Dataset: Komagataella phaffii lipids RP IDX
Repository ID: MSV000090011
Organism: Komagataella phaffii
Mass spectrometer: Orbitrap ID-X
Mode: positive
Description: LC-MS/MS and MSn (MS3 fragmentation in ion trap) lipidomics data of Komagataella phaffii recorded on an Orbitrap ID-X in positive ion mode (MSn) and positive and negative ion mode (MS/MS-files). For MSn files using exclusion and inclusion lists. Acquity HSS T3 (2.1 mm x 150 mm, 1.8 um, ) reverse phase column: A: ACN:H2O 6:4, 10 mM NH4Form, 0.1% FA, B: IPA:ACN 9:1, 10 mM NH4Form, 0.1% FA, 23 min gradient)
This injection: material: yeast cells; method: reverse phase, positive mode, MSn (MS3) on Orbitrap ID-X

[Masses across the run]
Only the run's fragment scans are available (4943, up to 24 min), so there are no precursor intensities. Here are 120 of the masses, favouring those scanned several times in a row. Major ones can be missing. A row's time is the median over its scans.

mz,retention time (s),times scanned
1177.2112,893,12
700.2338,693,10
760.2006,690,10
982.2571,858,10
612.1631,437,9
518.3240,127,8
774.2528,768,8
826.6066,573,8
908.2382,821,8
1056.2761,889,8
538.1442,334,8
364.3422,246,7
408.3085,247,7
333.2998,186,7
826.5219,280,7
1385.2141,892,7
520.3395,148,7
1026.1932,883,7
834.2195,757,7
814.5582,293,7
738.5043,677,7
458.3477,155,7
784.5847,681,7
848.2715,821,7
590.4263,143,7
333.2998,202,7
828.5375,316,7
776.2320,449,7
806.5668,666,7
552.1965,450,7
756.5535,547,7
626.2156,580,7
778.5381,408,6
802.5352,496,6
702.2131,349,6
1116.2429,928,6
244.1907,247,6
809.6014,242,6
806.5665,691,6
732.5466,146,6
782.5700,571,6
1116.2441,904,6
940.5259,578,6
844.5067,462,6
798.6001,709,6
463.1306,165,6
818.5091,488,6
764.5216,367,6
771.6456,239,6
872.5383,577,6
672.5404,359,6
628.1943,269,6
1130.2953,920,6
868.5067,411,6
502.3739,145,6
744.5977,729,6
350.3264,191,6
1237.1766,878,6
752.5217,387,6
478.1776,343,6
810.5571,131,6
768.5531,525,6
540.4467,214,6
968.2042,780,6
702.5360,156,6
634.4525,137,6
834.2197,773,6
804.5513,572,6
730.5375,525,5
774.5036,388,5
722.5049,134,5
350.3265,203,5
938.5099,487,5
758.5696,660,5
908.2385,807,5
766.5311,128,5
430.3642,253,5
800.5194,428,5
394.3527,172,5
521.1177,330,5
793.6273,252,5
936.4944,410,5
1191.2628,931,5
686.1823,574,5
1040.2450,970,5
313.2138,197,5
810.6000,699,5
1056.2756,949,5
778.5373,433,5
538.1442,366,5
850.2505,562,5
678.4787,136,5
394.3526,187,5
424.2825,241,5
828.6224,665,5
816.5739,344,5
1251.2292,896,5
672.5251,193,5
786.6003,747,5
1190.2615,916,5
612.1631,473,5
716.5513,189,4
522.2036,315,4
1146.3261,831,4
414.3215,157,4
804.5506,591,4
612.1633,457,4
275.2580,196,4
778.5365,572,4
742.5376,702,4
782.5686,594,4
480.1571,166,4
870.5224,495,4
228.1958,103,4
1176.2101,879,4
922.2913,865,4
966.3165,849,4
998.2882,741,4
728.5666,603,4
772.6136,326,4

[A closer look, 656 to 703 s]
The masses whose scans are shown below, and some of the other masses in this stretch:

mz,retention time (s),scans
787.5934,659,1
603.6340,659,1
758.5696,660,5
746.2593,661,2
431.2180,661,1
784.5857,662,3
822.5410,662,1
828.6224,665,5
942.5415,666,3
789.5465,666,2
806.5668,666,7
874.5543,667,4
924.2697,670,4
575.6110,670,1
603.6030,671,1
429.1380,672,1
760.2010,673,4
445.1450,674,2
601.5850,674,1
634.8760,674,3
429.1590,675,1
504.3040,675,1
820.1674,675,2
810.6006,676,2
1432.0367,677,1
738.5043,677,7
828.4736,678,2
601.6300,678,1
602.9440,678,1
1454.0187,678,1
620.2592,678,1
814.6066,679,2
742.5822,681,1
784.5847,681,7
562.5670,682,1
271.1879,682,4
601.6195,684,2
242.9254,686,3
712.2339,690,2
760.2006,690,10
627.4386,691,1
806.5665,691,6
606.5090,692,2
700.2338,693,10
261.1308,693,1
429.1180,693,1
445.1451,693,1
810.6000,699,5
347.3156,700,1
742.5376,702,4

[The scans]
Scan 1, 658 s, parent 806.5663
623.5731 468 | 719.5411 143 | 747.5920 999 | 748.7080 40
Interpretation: Best ion formula, uncertain: C44H82NNaO8P+. This ion alone may not settle the call.

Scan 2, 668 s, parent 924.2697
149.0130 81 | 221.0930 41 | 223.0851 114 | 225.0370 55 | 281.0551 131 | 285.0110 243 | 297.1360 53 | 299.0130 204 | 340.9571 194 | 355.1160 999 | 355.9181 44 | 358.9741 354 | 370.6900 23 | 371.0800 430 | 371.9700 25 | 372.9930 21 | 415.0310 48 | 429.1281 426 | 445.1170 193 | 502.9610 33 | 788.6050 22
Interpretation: Reads as siloxane background ion. A better scan would help confirm this.

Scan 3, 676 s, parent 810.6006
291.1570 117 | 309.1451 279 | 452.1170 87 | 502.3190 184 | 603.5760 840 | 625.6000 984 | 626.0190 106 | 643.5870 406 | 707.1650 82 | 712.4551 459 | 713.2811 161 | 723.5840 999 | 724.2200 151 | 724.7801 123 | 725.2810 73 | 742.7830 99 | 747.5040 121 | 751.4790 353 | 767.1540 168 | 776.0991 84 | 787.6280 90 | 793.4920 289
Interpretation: Best ion formula, uncertain: C46H85NO8P+.

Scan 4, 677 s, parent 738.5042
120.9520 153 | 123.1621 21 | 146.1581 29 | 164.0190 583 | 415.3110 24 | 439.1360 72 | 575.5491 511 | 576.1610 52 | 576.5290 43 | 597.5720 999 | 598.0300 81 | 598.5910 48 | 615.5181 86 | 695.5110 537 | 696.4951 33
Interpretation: Ion formula C39H74NNaO8P+; adduct and structure open. A better scan would help confirm this.

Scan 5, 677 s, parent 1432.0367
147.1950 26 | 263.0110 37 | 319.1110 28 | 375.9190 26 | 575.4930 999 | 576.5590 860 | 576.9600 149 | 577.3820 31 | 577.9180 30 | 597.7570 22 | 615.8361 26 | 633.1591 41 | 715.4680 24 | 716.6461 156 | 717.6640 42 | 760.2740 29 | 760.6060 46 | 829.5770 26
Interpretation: Best ion formula, uncertain: C78H149N2O16P2+. This ion alone may not settle the call. Some main peaks are unassigned, so the spectrum may be mixed.

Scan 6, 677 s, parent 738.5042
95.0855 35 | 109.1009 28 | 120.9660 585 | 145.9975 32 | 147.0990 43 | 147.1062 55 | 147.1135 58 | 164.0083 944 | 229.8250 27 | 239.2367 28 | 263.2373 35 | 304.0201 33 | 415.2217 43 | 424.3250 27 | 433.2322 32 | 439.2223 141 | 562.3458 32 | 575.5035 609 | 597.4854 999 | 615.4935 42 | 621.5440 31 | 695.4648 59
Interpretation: Likely formula C39H74NO8P ([M+Na]+, ion C39H74NNaO8P+). Likely class: Glycerophospholipids.
Fragment ions: 615.4935 = C37H68NaO5+; 575.5035 = C37H67O4+; 439.2223 = C21H37NaO6P+; 415.2217 = C19H37NaO6P+; 164.0083 = C2H8NNaO4P+

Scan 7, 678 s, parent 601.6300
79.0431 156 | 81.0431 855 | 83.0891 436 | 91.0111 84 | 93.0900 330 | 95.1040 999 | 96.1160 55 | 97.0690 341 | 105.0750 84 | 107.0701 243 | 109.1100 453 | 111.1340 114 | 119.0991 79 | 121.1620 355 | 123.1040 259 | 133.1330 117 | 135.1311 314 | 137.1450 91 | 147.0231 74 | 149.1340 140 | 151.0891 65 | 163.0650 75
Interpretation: Small ions: 133.1330 C6H17N2O+, 107.0701 C4H11O3+.

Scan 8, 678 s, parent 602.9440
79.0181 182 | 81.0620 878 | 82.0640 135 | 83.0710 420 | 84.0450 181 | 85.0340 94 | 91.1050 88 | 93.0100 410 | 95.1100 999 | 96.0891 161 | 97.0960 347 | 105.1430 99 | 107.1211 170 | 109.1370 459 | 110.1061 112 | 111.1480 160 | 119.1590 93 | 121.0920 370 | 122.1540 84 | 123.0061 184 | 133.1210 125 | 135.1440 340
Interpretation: Small ions: 79.0181 C5H3O+.

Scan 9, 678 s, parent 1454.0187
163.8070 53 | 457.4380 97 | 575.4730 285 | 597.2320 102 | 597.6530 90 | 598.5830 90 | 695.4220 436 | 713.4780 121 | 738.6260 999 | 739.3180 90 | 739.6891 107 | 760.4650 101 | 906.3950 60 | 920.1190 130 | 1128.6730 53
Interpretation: Ion formula C78H148N2NaO16P2+; adduct and structure open. This ion alone may not settle the call. Some main peaks are unassigned, so the spectrum may be mixed.

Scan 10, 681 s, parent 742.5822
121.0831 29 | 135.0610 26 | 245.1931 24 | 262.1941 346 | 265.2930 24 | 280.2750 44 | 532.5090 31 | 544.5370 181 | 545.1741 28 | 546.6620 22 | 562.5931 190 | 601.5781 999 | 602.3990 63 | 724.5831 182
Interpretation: Best ion formula, uncertain: C42H80NO9+. A better scan would help confirm this.
Fragment ions: 601.5781 = C40H75NO2+•

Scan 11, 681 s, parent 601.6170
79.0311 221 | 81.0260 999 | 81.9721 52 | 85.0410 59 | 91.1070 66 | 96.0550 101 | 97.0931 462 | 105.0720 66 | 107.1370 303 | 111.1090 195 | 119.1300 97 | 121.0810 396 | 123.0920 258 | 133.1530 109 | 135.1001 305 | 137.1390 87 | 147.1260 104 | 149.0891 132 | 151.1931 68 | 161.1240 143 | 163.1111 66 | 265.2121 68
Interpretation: Small ions: 163.1111 C11H15O+, 96.0550 C4H6N3+.

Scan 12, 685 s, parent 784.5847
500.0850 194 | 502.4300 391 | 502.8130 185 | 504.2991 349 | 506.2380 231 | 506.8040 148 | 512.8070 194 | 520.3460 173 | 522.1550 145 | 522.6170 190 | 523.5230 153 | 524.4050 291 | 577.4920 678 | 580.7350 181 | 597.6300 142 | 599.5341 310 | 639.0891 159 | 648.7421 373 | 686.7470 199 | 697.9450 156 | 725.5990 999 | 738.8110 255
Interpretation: Best ion formula, uncertain: C44H83NO8P+. Some main peaks are unassigned, so the spectrum may be mixed.

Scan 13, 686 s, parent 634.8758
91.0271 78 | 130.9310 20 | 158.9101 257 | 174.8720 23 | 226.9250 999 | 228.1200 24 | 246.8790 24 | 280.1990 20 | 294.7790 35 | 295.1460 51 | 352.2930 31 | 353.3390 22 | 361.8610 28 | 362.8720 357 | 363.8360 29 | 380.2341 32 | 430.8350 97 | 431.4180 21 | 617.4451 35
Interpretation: Reads as salt cluster ion.

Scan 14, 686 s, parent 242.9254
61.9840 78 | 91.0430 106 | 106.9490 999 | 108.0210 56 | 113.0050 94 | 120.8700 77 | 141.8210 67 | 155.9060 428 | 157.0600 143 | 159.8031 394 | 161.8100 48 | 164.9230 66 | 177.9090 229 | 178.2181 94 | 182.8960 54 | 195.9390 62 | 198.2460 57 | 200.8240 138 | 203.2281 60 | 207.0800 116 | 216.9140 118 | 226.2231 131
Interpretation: Reads as inorganic or metal-containing ion.

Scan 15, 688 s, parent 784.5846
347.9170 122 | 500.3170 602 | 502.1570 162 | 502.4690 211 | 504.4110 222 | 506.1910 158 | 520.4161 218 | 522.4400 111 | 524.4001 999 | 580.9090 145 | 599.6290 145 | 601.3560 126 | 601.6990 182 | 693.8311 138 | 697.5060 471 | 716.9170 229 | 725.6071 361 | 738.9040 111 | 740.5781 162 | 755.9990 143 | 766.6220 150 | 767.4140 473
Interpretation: Best ion formula, uncertain: C44H83NO8P+.

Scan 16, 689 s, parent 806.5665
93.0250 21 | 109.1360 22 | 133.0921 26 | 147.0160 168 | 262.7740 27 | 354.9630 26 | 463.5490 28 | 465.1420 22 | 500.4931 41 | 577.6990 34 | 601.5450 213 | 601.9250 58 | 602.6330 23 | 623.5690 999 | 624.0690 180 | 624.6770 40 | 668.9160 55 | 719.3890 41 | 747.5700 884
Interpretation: Best ion formula, uncertain: C46H81NO8P+. A better scan would help confirm this.

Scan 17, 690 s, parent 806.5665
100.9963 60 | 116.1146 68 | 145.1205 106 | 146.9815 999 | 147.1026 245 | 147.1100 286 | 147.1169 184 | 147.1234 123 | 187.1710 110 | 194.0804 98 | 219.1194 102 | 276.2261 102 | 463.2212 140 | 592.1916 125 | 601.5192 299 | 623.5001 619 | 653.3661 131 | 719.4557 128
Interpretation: Tentatively the lipid PC 36:3 (C44H82NO8P, [M+Na]+).
Fragment ions: 601.5192 = C39H69O4+; 463.2212 = C23H37NaO6P+; 194.0804 = C10H12NO3+; 147.1169 = C11H15+; 146.9815 = C2H5NaO4P+

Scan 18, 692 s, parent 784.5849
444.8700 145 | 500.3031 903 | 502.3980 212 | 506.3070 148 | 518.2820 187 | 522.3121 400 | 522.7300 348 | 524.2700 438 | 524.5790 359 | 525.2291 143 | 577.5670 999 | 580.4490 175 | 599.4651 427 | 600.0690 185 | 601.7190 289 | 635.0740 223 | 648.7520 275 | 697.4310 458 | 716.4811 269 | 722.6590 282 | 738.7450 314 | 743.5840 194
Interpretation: Best ion formula, uncertain: C44H83NO8P+. Some main peaks are unassigned, so the spectrum may be mixed.

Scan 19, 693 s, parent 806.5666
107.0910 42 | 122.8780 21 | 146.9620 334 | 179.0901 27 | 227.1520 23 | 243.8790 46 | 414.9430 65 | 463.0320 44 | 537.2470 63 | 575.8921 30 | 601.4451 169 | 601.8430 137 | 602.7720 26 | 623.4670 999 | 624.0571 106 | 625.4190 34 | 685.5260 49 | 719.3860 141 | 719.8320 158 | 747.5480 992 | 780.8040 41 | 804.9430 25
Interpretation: Best ion formula, uncertain: C46H81NO8P+. A better scan would help confirm this.

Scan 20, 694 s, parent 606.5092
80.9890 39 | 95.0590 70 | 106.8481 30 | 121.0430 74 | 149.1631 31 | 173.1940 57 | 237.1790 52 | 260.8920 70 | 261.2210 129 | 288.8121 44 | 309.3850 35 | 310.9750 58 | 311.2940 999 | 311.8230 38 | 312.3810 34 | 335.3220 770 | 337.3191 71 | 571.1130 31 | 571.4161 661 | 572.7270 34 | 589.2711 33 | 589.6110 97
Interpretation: Best ion formula, uncertain: C37H68NO5+.

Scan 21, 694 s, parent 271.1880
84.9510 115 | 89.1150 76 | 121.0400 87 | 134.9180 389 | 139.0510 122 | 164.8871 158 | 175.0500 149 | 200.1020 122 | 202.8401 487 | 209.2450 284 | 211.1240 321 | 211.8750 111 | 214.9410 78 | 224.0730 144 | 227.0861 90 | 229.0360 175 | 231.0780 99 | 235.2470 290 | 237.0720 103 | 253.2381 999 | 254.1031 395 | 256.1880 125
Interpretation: Ion formula C13H28NaO4+; adduct and structure open. This ion alone may not settle the call. Some main peaks are unassigned, so the spectrum may be mixed.

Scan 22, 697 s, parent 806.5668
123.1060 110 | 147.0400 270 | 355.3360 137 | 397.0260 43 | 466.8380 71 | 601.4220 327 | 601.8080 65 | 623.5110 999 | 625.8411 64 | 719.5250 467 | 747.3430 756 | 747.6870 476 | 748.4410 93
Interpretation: Best ion formula, uncertain: C46H81NO8P+. A better scan would help confirm this.

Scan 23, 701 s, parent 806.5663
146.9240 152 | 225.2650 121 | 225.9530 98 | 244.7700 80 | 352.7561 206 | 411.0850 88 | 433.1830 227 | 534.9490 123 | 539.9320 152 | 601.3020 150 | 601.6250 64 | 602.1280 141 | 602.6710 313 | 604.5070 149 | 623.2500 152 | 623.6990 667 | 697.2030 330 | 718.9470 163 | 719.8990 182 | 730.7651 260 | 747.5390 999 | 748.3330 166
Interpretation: Best ion formula, uncertain: C46H81NO8P+. A better scan would help confirm this.

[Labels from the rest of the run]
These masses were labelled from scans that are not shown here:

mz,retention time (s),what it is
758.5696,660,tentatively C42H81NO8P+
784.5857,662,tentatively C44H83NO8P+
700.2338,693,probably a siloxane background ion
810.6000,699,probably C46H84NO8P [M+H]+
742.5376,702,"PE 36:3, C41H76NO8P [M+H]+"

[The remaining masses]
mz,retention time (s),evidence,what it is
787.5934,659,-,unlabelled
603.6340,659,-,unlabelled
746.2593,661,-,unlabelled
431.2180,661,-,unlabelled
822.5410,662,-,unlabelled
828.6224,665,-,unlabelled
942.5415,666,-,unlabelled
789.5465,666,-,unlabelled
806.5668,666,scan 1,tentatively C44H82NNaO8P+
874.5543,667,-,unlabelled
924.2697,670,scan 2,probably a siloxane background ion
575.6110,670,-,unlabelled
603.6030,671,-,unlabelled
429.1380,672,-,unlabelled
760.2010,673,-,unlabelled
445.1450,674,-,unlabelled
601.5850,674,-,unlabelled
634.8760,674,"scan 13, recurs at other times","probably a salt cluster ion (perhaps background, or a peak's tail)"
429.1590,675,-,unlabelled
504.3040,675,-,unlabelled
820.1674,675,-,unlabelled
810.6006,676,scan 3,tentatively C46H85NO8P+
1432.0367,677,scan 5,tentatively C78H149N2O16P2+ (the spectrum may be mixed)
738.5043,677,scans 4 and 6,probably C39H74NO8P [M+Na]+
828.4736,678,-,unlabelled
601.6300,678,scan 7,unlabelled
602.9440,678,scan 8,unlabelled
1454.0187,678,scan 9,probably C78H148N2NaO16P2+ (the spectrum may be mixed)
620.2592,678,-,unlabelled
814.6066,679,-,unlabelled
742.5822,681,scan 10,tentatively C42H80NO9+
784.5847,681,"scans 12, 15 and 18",tentatively C44H83NO8P+ (the spectrum may be mixed)
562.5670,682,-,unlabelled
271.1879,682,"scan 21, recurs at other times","probably C13H28NaO4+ (the spectrum may be mixed) (perhaps background, or a peak's tail)"
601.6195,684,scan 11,unlabelled
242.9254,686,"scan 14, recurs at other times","probably an inorganic or metal-containing ion (perhaps background, or a peak's tail)"
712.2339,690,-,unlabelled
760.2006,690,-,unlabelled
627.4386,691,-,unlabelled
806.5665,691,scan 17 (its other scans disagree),"tentatively PC 36:3, C44H82NO8P [M+Na]+"
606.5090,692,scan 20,tentatively C37H68NO5+
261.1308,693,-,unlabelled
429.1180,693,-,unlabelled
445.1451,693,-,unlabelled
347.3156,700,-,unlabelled